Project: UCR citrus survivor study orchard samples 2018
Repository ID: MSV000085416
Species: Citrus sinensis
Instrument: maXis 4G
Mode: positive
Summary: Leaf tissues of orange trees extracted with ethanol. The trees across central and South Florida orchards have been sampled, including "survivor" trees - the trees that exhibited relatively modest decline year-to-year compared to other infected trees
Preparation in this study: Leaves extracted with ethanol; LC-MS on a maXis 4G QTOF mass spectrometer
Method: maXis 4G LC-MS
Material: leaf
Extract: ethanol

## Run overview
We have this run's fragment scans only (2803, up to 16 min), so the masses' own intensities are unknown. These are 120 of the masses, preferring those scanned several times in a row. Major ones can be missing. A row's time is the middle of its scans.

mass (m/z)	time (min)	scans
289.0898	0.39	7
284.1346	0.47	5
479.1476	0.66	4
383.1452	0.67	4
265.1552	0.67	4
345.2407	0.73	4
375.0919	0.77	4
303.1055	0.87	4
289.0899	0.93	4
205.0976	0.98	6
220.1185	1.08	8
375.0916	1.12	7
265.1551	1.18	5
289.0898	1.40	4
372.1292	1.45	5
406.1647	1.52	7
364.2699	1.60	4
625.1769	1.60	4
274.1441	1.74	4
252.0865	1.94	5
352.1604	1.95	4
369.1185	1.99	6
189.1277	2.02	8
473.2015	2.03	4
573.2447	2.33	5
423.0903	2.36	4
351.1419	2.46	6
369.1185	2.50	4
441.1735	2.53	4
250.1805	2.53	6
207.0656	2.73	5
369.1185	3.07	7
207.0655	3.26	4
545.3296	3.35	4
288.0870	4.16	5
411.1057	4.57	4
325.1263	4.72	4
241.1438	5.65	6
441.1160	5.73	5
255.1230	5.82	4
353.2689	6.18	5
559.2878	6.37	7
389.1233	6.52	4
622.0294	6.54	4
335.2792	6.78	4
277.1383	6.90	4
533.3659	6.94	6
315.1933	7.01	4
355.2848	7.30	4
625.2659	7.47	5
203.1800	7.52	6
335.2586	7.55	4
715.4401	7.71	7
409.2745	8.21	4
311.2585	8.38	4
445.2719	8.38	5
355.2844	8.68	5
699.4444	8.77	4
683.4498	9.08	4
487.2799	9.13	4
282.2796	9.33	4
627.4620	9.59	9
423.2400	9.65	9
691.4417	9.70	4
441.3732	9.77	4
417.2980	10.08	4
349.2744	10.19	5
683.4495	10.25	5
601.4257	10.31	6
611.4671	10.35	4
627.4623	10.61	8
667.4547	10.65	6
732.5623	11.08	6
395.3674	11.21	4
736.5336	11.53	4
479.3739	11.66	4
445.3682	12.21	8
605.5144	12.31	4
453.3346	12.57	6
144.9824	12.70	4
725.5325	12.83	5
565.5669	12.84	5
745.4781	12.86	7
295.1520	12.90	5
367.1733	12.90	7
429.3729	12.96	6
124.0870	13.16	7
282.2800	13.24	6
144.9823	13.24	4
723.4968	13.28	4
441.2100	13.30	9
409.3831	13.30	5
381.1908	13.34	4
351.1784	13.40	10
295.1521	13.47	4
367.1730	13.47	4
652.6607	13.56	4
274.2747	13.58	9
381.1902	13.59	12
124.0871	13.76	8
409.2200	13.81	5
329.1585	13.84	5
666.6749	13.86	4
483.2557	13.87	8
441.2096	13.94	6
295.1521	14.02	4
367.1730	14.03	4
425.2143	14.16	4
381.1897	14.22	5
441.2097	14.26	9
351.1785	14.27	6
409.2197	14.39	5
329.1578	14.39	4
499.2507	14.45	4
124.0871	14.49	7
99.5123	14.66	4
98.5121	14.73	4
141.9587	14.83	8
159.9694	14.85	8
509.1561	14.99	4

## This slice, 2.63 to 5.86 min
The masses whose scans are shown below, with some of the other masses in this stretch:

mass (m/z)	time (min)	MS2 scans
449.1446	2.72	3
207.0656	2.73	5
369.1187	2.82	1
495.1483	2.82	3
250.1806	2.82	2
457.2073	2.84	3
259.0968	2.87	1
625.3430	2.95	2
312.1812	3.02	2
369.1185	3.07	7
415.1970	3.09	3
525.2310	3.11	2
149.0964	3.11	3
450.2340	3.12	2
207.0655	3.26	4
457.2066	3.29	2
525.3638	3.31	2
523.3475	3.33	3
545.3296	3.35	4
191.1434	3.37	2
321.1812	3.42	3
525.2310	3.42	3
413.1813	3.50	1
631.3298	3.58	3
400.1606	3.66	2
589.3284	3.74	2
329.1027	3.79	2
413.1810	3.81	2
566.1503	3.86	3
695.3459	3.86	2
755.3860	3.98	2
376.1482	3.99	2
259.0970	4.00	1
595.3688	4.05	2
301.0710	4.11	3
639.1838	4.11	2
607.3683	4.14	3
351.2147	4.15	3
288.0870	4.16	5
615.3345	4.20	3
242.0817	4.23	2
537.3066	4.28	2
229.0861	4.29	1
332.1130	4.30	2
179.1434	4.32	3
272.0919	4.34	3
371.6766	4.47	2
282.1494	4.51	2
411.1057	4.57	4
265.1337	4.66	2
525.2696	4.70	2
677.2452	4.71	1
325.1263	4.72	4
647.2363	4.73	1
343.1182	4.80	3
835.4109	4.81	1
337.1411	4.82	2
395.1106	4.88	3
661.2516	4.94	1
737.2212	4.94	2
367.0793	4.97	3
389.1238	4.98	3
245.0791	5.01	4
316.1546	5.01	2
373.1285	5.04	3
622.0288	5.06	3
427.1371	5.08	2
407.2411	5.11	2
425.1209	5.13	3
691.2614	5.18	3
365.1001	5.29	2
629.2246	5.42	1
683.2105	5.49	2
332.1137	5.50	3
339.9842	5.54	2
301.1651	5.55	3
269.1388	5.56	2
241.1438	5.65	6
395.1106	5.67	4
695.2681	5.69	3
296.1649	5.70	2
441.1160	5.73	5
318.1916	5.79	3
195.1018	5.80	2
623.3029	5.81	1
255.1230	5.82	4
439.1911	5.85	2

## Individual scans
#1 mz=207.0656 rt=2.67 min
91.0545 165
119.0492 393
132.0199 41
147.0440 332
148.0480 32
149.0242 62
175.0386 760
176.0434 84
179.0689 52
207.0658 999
The ion is C11H11O4+. Class: Cinnamic acids and derivatives. May be an in-source fragment.
Peak formulas, by exact mass: m/z 207.0658 C11H11O4+ (precursor); m/z 175.0386 C10H7O3+ (loss of CH4O); m/z 149.0242 C8H5O3+ (loss of C3H6O); m/z 147.0440 C9H7O2+ (loss of C2H4O2); m/z 119.0492 C8H7O+ (loss of C3H4O3); m/z 91.0545 C7H7+ (loss of C4H4O4)

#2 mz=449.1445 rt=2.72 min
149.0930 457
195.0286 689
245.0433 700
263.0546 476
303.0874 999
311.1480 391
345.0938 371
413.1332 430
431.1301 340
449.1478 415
Ion C22H25O10+, likely [M+H]+ of C22H24O10; structure open.

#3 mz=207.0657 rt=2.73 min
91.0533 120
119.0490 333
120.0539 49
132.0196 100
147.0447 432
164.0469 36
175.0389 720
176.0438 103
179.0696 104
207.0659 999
The ion is C11H11O4+. May be an in-source fragment.
Peak formulas, by exact mass: m/z 207.0659 C11H11O4+ (precursor); m/z 179.0696 C10H11O3+ (loss of CO); m/z 175.0389 C10H7O3+ (loss of CH4O); m/z 147.0447 C9H7O2+ (loss of C2H4O2); m/z 119.0490 C8H7O+ (loss of C3H4O3)

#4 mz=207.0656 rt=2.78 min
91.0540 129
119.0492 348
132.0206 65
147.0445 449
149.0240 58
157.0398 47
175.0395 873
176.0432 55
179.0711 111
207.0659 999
The ion is C11H11O4+. May be an in-source fragment.
Peak formulas, by exact mass: m/z 207.0659 C11H11O4+ (precursor); m/z 179.0711 C10H11O3+ (loss of CO); m/z 175.0395 C10H7O3+ (loss of CH4O); m/z 149.0240 C8H5O3+ (loss of C3H6O); m/z 147.0445 C9H7O2+ (loss of C2H4O2); m/z 119.0492 C8H7O+ (loss of C3H4O3); m/z 91.0540 C7H7+ (loss of C4H4O4)

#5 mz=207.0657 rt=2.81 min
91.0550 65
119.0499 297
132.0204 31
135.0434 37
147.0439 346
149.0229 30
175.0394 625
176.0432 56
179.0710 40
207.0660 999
The ion is C11H11O4+.
Peak formulas, by exact mass: m/z 207.0660 C11H11O4+ (precursor); m/z 179.0710 C10H11O3+ (loss of CO); m/z 175.0394 C10H7O3+ (loss of CH4O); m/z 149.0229 C8H5O3+ (loss of C3H6O); m/z 147.0439 C9H7O2+ (loss of C2H4O2); m/z 135.0434 C8H7O2+ (loss of C3H4O2); m/z 119.0499 C8H7O+ (loss of C3H4O3); m/z 91.0550 C7H7+ (loss of C4H4O4)

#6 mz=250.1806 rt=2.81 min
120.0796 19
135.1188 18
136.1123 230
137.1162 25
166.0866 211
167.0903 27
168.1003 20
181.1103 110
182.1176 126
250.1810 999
Ion C15H24NO2+, likely [M+H]+ of C15H23NO2; structure open. Class: Carboxylic acids and derivatives.
Peak formulas, by exact mass: m/z 250.1810 C15H24NO2+ (precursor); m/z 182.1176 C10H16NO2+ (loss of C5H8); m/z 181.1103 C10H15NO2+•; m/z 166.0866 C9H12NO2+ (loss of C6H12); m/z 136.1123 C9H14N+ (loss of C6H10O2)

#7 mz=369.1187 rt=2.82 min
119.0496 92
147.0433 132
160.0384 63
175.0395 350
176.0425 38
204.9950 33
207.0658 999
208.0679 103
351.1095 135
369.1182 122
The ion is C17H21O9+. Class: Cinnamic acids and derivatives.
Peak formulas, by exact mass: m/z 369.1182 C17H21O9+ (precursor); m/z 207.0658 C11H11O4+ (loss of C6H10O5); m/z 175.0395 C10H7O3+ (loss of C7H14O6); m/z 147.0433 C9H7O2+; m/z 119.0496 C8H7O+

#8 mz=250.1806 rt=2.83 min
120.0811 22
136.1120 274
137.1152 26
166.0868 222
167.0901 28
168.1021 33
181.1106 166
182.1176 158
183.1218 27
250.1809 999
Ion C15H24NO2+, likely [M+H]+ of C15H23NO2; structure open. Class: Carboxylic acids and derivatives.
Peak formulas, by exact mass: m/z 250.1809 C15H24NO2+ (precursor); m/z 182.1176 C10H16NO2+ (loss of C5H8); m/z 181.1106 C10H15NO2+•; m/z 168.1021 C9H14NO2+ (loss of C6H10); m/z 166.0868 C9H12NO2+ (loss of C6H12); m/z 136.1120 C9H14N+ (loss of C6H10O2); m/z 120.0811 C8H10N+ (loss of C7H14O2)

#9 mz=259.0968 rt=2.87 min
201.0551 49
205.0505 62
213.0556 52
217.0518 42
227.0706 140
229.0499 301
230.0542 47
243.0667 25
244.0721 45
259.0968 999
Ion C15H15O4+, likely [M+H]+ of C15H14O4; structure open.
Ranked candidates for C15H14O4 [M+H]+: Xanthoxyletin, COc1c2c(cc3oc(=O)ccc13)OC(C)(C)C=C2: 24%; 5-Methoxyseselin, COc1cc2c(c3oc(=O)ccc13)C=CC(C)(C)O2: 7%; other: 69%
Peak formulas, by exact mass: m/z 259.0968 C15H15O4+ (precursor); m/z 229.0499 C13H9O4+ (loss of C2H6); m/z 227.0706 C14H11O3+ (loss of CH4O); m/z 213.0556 C13H9O3+ (loss of C2H6O); m/z 205.0505 C11H9O4+ (loss of C4H6); m/z 201.0551 C12H9O3+ (loss of C3H6O)

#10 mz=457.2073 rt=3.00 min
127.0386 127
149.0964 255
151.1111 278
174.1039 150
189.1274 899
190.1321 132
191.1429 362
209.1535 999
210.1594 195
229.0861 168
Ion C22H33O10+, likely [M+H]+ of C22H32O10; structure open.
Ranked candidates for C22H32O10 [M+H]+: CC1=CC(=O)CC(C)(C)C1C=CC(C)OC1OC(COC(=O)CC(=O)O)C(O)C(O)C1O (in silico): 19%; other: 81%
Peak formulas, by exact mass: m/z 229.0861 C14H13O3+; m/z 209.1535 C13H21O2+; m/z 191.1429 C13H19O+; m/z 189.1274 C13H17O+; m/z 174.1039 C12H14O+•; m/z 151.1111 C10H15O+; m/z 149.0964 C10H13O+; m/z 127.0386 C6H7O3+

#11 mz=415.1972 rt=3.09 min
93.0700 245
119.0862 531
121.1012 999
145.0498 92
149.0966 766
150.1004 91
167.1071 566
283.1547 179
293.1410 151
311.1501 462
The ion is C20H31O9+.
Peak formulas, by exact mass: m/z 311.1501 C16H23O6+ (loss of C4H8O3); m/z 283.1547 C15H23O5+ (loss of C5H8O4); m/z 167.1071 C10H15O2+; m/z 149.0966 C10H13O+; m/z 145.0498 C6H9O4+; m/z 121.1012 C9H13+; m/z 119.0862 C9H11+; m/z 93.0700 C7H9+

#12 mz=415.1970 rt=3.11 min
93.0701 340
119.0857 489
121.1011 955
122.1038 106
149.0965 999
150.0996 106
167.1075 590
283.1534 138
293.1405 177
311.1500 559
The ion is C20H31O9+.
Peak formulas, by exact mass: m/z 311.1500 C16H23O6+ (loss of C4H8O3); m/z 283.1534 C15H23O5+ (loss of C5H8O4); m/z 167.1075 C10H15O2+; m/z 149.0965 C10H13O+; m/z 121.1011 C9H13+; m/z 119.0857 C9H11+; m/z 93.0701 C7H9+

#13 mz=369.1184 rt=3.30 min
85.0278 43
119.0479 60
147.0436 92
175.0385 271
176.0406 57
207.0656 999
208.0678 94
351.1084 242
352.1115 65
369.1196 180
The ion is C17H21O9+.
Peak formulas, by exact mass: m/z 369.1196 C17H21O9+ (precursor); m/z 351.1084 C17H19O8+ (loss of H2O); m/z 207.0656 C11H11O4+ (loss of C6H10O5); m/z 175.0385 C10H7O3+ (loss of C7H14O6); m/z 147.0436 C9H7O2+; m/z 85.0278 C4H5O2+

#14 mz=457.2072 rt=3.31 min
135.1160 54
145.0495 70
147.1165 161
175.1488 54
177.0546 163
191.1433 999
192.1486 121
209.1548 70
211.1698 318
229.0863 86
The ion is C22H33O10+.
Peak formulas, by exact mass: m/z 229.0863 C14H13O3+; m/z 211.1698 C13H23O2+; m/z 209.1548 C13H21O2+; m/z 191.1433 C13H19O+; m/z 177.0546 C10H9O3+; m/z 175.1488 C13H19+; m/z 147.1165 C11H15+; m/z 145.0495 C6H9O4+; m/z 135.1160 C10H15+

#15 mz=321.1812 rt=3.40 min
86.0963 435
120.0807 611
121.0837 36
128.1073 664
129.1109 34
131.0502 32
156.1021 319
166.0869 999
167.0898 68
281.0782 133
Ion C17H25N2O4+, likely [M+H]+ of C17H24N2O4; structure open. Class: Carboxylic acids and derivatives.
Ranked candidates for C17H24N2O4 [M+H]+: CC(=O)NC(CC(C)C)C(=O)NC(Cc1ccccc1)C(=O)O: 20%; CCC(C)C(NC(C)=O)C(=O)NC(Cc1ccccc1)C(=O)O (in silico): 16%; other: 64%
Peak formulas, by exact mass: m/z 166.0869 C9H12NO2+ (loss of C8H13NO2); m/z 156.1021 C8H14NO2+ (loss of C9H11NO2); m/z 128.1073 C7H14NO+ (loss of C10H11NO3); m/z 120.0807 C8H10N+; m/z 86.0963 C5H12N+

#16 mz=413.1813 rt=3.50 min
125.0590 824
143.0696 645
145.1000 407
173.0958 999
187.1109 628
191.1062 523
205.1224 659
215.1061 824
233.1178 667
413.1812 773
The ion is C20H29O9+.
Peak formulas, by exact mass: m/z 413.1812 C20H29O9+ (precursor); m/z 233.1178 C14H17O3+ (loss of C6H12O6); m/z 215.1061 C14H15O2+ (loss of C6H14O7); m/z 205.1224 C13H17O2+; m/z 191.1062 C12H15O2+; m/z 173.0958 C12H13O+; m/z 143.0696 C7H11O3+; m/z 125.0590 C7H9O2+

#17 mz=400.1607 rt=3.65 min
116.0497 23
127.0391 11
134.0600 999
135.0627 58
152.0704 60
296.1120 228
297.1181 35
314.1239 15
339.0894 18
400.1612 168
Best ion formula, uncertain: C18H26NO9+.
Peak formulas, by exact mass: m/z 400.1612 C18H26NO9+ (precursor); m/z 296.1120 C14H18NO6+ (loss of C4H8O3); m/z 152.0704 C8H10NO2+; m/z 134.0600 C8H8NO+

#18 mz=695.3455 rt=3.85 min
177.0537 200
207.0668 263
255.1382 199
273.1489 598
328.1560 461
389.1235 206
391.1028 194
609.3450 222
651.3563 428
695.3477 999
Losses from the precursor: CO2 to 651.3563, C3H2O3 to 609.3450. No formula scored well. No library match.

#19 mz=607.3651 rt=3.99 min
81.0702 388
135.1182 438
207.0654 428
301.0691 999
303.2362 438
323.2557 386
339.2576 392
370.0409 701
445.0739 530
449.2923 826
By mass alone: 81.0702 C6H9+. No formula scored well. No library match.

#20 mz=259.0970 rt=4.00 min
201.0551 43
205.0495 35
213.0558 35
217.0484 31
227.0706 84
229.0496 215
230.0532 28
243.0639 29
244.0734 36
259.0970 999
Ion C15H15O4+, likely [M+H]+ of C15H14O4; structure open.
Ranked candidates for C15H14O4 [M+H]+: Xanthoxyletin, COc1c2c(cc3oc(=O)ccc13)OC(C)(C)C=C2: 24%; 5-Methoxyseselin, COc1cc2c(c3oc(=O)ccc13)C=CC(C)(C)O2: 7%; other: 69%
Peak formulas, by exact mass: m/z 259.0970 C15H15O4+ (precursor); m/z 244.0734 C14H12O4+•; m/z 229.0496 C13H9O4+ (loss of C2H6); m/z 227.0706 C14H11O3+ (loss of CH4O); m/z 213.0558 C13H9O3+ (loss of C2H6O); m/z 205.0495 C11H9O4+ (loss of C4H6); m/z 201.0551 C12H9O3+ (loss of C3H6O)

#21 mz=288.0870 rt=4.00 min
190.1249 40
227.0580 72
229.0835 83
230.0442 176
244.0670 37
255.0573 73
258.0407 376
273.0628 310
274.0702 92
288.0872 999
Ion C15H14NO5+, likely [M+H]+ of C15H13NO5; structure open.
Ranked candidates for C15H13NO5 [M+H]+: Citrusinine II, COc1c(O)cc(O)c2c(=O)c3cccc(O)c3n(C)c12: 24%; COc1c(O)cc(OC)c2c(=O)c3cccc(O)c3[nH]c12 (in silico): 5%; other: 71%
Peak formulas, by exact mass: m/z 288.0872 C15H14NO5+ (precursor); m/z 274.0702 C14H12NO5+ (loss of CH2); m/z 273.0628 C14H11NO5+•; m/z 258.0407 C13H8NO5+ (loss of C2H6); m/z 230.0442 C12H8NO4+ (loss of C3H6O); m/z 227.0580 C13H9NO3+•

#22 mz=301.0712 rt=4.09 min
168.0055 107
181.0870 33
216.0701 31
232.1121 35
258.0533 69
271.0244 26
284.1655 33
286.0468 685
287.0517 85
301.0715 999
The ion is C16H13O6+.
Peak formulas, by exact mass: m/z 301.0715 C16H13O6+ (precursor); m/z 286.0468 C15H10O6+•; m/z 258.0533 C14H10O5+•; m/z 168.0055 C7H4O5+•

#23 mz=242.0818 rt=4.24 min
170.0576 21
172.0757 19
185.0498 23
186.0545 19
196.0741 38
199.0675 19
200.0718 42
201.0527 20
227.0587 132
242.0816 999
The ion is C14H12NO3+.
Ranked candidates for C14H11NO3 [M+H]+: Koeniginequinone A, COc1ccc2c3c([nH]c2c1)C(=O)C=C(C)C3=O: 8%; 1,3-dihydroxy-N-methylacridone, Cn1c2ccccc2c(=O)c2c(O)cc(O)cc21: 8%; 8-methoxy-3-methyl-9H-carbazole-1,4-dione, COc1cccc2c3c([nH]c12)C(=O)C=C(C)C3=O: 6%; 1,3-dihydroxy-5-methyl-10H-acridin-9-one, Cc1cccc2c(=O)c3c(O)cc(O)cc3[nH]c12: 3%; other: 75%
Peak formulas, by exact mass: m/z 242.0816 C14H12NO3+ (precursor); m/z 227.0587 C13H9NO3+•; m/z 200.0718 C12H10NO2+ (loss of C2H2O); m/z 186.0545 C11H8NO2+ (loss of C3H4O); m/z 172.0757 C11H10NO+ (loss of C3H2O2)

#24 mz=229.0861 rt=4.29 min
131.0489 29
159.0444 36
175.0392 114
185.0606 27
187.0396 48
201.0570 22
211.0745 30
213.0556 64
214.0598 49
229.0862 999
Ion C14H13O3+, likely [M+H]+ of C14H12O3; structure open.
Ranked candidates for C14H12O3 [M+H]+: Seselin, CC1(C)C=Cc2c(ccc3ccc(=O)oc23)O1: 10%; Xanthyletin, CC1(C)C=Cc2cc3ccc(=O)oc3cc2O1: 10%; other: 80%
Peak formulas, by exact mass: m/z 229.0862 C14H13O3+ (precursor); m/z 213.0556 C13H9O3+ (loss of CH4); m/z 187.0396 C11H7O3+ (loss of C3H6); m/z 185.0606 C12H9O2+ (loss of C2H4O); m/z 175.0392 C10H7O3+ (loss of C4H6); m/z 159.0444 C10H7O2+ (loss of C4H6O); m/z 131.0489 C9H7O+ (loss of C5H6O2)

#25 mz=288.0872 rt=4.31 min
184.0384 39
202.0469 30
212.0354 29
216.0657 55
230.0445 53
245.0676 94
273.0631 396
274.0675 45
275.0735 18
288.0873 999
Ion C15H14NO5+, likely [M+H]+ of C15H13NO5; structure open.
Peak formulas, by exact mass: m/z 288.0873 C15H14NO5+ (precursor); m/z 273.0631 C14H11NO5+•; m/z 245.0676 C13H11NO4+•; m/z 230.0445 C12H8NO4+ (loss of C3H6O); m/z 216.0657 C12H10NO3+ (loss of C3H4O2)

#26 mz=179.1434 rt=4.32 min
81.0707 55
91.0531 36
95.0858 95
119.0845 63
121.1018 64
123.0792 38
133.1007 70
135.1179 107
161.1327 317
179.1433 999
The ion is C12H19O+. This scan alone may not settle the call.
Peak formulas, by exact mass: m/z 179.1433 C12H19O+ (precursor); m/z 161.1327 C12H17+ (loss of H2O); m/z 135.1179 C10H15+ (loss of C2H4O); m/z 133.1007 C10H13+ (loss of C2H6O); m/z 121.1018 C9H13+ (loss of C3H6O); m/z 95.0858 C7H11+ (loss of C5H8O); m/z 81.0707 C6H9+ (loss of C6H10O)

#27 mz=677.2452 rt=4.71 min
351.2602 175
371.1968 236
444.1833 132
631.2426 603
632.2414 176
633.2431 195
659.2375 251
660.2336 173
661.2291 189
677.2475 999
Tentative formulas, best first: C31H38FN4O12+, score 0.85; C34H37N4O11+, score 0.15. Top candidate: [M+H]+ of C31H37FN4O12. Under C31H38FN4O12+: assigned ions: 659.2375 C31H36FN4O11+, 633.2431 C29H37N4O12+, 631.2426 C30H36FN4O10+. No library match.

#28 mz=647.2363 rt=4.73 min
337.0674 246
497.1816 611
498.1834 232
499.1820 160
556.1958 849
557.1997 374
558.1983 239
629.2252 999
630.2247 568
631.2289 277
Losses from the precursor: H2O to 629.2252. Tentative formulas, best first: C31H37F2N4O7S+, score 0.50; C30H36FN4O11+, score 0.50. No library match.

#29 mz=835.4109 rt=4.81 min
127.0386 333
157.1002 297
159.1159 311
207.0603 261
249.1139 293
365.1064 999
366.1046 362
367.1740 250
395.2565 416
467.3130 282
No formula scored well. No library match.

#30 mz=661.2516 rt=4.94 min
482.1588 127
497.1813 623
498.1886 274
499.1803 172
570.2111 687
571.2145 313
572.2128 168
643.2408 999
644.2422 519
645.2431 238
C32H39F2N4O7S+ fits the precursor's mass; [M+H]+ of C32H38F2N4O7S. Structure not assigned.
Peak formulas, by exact mass: m/z 643.2408 C32H37F2N4O6S+ (loss of H2O)

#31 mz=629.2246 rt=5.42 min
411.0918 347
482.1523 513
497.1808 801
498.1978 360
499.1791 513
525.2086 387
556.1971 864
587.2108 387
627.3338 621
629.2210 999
Losses from the precursor: C5H8O4 to 497.1808. No formula scored well. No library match.

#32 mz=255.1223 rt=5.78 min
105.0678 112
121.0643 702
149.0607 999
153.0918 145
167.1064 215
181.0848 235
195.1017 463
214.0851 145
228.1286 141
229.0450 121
The ion is C13H19O5+. This scan alone may not settle the call.
Peak formulas, by exact mass: m/z 195.1017 C11H15O3+ (loss of C2H4O2); m/z 167.1064 C10H15O2+ (loss of C3H4O3); m/z 153.0918 C9H13O2+ (loss of C4H6O3); m/z 149.0607 C9H9O2+ (loss of C4H10O3); m/z 121.0643 C8H9O+ (loss of C5H10O4)

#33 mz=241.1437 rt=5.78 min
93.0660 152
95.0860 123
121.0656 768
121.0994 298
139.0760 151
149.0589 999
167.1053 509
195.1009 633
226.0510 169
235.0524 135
Ion C13H21O4+, likely [M+H]+ of C13H20O4; structure open.

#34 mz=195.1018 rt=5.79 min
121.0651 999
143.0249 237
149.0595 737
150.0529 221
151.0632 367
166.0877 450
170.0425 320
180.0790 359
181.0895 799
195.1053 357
Ion C11H15O3+, likely [M+H]+ of C11H14O3; structure open.

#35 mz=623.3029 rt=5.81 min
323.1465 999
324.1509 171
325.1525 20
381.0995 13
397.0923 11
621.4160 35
Best ion formula, uncertain: C30H48NaO12+.
Peak formulas, by exact mass: m/z 323.1465 C15H24NaO6+

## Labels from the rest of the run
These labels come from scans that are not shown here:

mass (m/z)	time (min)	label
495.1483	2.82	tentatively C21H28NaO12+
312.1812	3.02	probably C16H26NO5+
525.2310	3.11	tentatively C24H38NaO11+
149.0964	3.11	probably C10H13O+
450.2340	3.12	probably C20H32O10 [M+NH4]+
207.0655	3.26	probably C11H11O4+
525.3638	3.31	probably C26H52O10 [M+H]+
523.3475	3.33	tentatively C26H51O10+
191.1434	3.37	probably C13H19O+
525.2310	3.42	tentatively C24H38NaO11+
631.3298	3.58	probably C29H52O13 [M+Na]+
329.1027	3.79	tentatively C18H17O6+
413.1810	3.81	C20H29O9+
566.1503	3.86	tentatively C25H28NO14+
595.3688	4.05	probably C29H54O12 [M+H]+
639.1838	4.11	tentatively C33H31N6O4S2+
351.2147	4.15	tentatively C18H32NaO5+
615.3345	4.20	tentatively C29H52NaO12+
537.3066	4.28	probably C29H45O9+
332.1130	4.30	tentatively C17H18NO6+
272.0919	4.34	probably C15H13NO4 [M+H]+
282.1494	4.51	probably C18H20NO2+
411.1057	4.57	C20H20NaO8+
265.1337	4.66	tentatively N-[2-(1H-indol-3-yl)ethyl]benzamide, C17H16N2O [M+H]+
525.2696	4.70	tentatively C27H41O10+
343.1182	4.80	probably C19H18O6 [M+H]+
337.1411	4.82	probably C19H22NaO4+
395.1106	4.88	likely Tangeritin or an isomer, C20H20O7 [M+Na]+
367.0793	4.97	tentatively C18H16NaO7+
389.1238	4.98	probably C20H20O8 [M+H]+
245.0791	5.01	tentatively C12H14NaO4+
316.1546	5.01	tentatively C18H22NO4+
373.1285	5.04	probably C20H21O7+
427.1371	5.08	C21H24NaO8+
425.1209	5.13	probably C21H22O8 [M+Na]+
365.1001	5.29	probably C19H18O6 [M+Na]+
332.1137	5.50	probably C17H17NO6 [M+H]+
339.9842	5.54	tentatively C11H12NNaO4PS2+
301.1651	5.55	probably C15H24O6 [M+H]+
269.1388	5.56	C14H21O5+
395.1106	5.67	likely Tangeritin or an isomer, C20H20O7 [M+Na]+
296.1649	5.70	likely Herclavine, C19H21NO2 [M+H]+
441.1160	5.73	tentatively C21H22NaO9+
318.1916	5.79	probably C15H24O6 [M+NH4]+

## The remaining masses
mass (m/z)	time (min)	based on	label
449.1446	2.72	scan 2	probably C22H24O10 [M+H]+
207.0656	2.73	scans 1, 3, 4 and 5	C11H11O4+
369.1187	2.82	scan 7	C17H21O9+
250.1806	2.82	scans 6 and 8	probably C15H23NO2 [M+H]+
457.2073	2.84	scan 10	probably C22H32O10 [M+H]+
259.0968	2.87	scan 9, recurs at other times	probably C15H14O4 [M+H]+ (perhaps background, or a peak's tail)
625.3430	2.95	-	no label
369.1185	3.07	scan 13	C17H21O9+
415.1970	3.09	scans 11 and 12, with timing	probably [M+H-H2O]+ of the molecule that gives 450.2340 (C20H32O10)
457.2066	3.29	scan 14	C22H33O10+
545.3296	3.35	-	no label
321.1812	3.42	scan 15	probably C17H24N2O4 [M+H]+
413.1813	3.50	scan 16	C20H29O9+
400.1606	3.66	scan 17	tentatively C18H26NO9+
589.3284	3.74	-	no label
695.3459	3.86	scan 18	no label
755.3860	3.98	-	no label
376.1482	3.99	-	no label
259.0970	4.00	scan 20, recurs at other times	probably C15H14O4 [M+H]+ (perhaps background, or a peak's tail)
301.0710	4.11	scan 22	C16H13O6+
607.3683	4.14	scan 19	no label
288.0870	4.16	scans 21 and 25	probably C15H13NO5 [M+H]+
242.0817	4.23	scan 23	C14H12NO3+
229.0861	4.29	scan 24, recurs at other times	probably C14H12O3 [M+H]+ (perhaps background, or a peak's tail)
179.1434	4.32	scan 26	probably C12H19O+
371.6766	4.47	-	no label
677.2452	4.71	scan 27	no label
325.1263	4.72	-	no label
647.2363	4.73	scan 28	no label
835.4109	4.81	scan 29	no label
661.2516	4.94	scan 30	probably C32H38F2N4O7S [M+H]+
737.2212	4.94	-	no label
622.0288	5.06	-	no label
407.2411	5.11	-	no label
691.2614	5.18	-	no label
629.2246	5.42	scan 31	no label
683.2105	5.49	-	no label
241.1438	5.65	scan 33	probably C13H20O4 [M+H]+
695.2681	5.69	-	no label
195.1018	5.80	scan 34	probably C11H14O3 [M+H]+
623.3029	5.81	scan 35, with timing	probably [2M+Na]+ of the molecule that gives 318.1916 (C15H24O6)
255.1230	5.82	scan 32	probably C13H19O5+
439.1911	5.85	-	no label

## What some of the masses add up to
- At 3.12 min, 2 masses probably come from one molecule, C20H32O10: 450.2340 [M+NH4]+ and 415.1970 [M+H-H2O]+.
- At 5.79 min, 2 masses probably come from one molecule, C15H24O6: 318.1916 [M+NH4]+ and 623.3029 [2M+Na]+.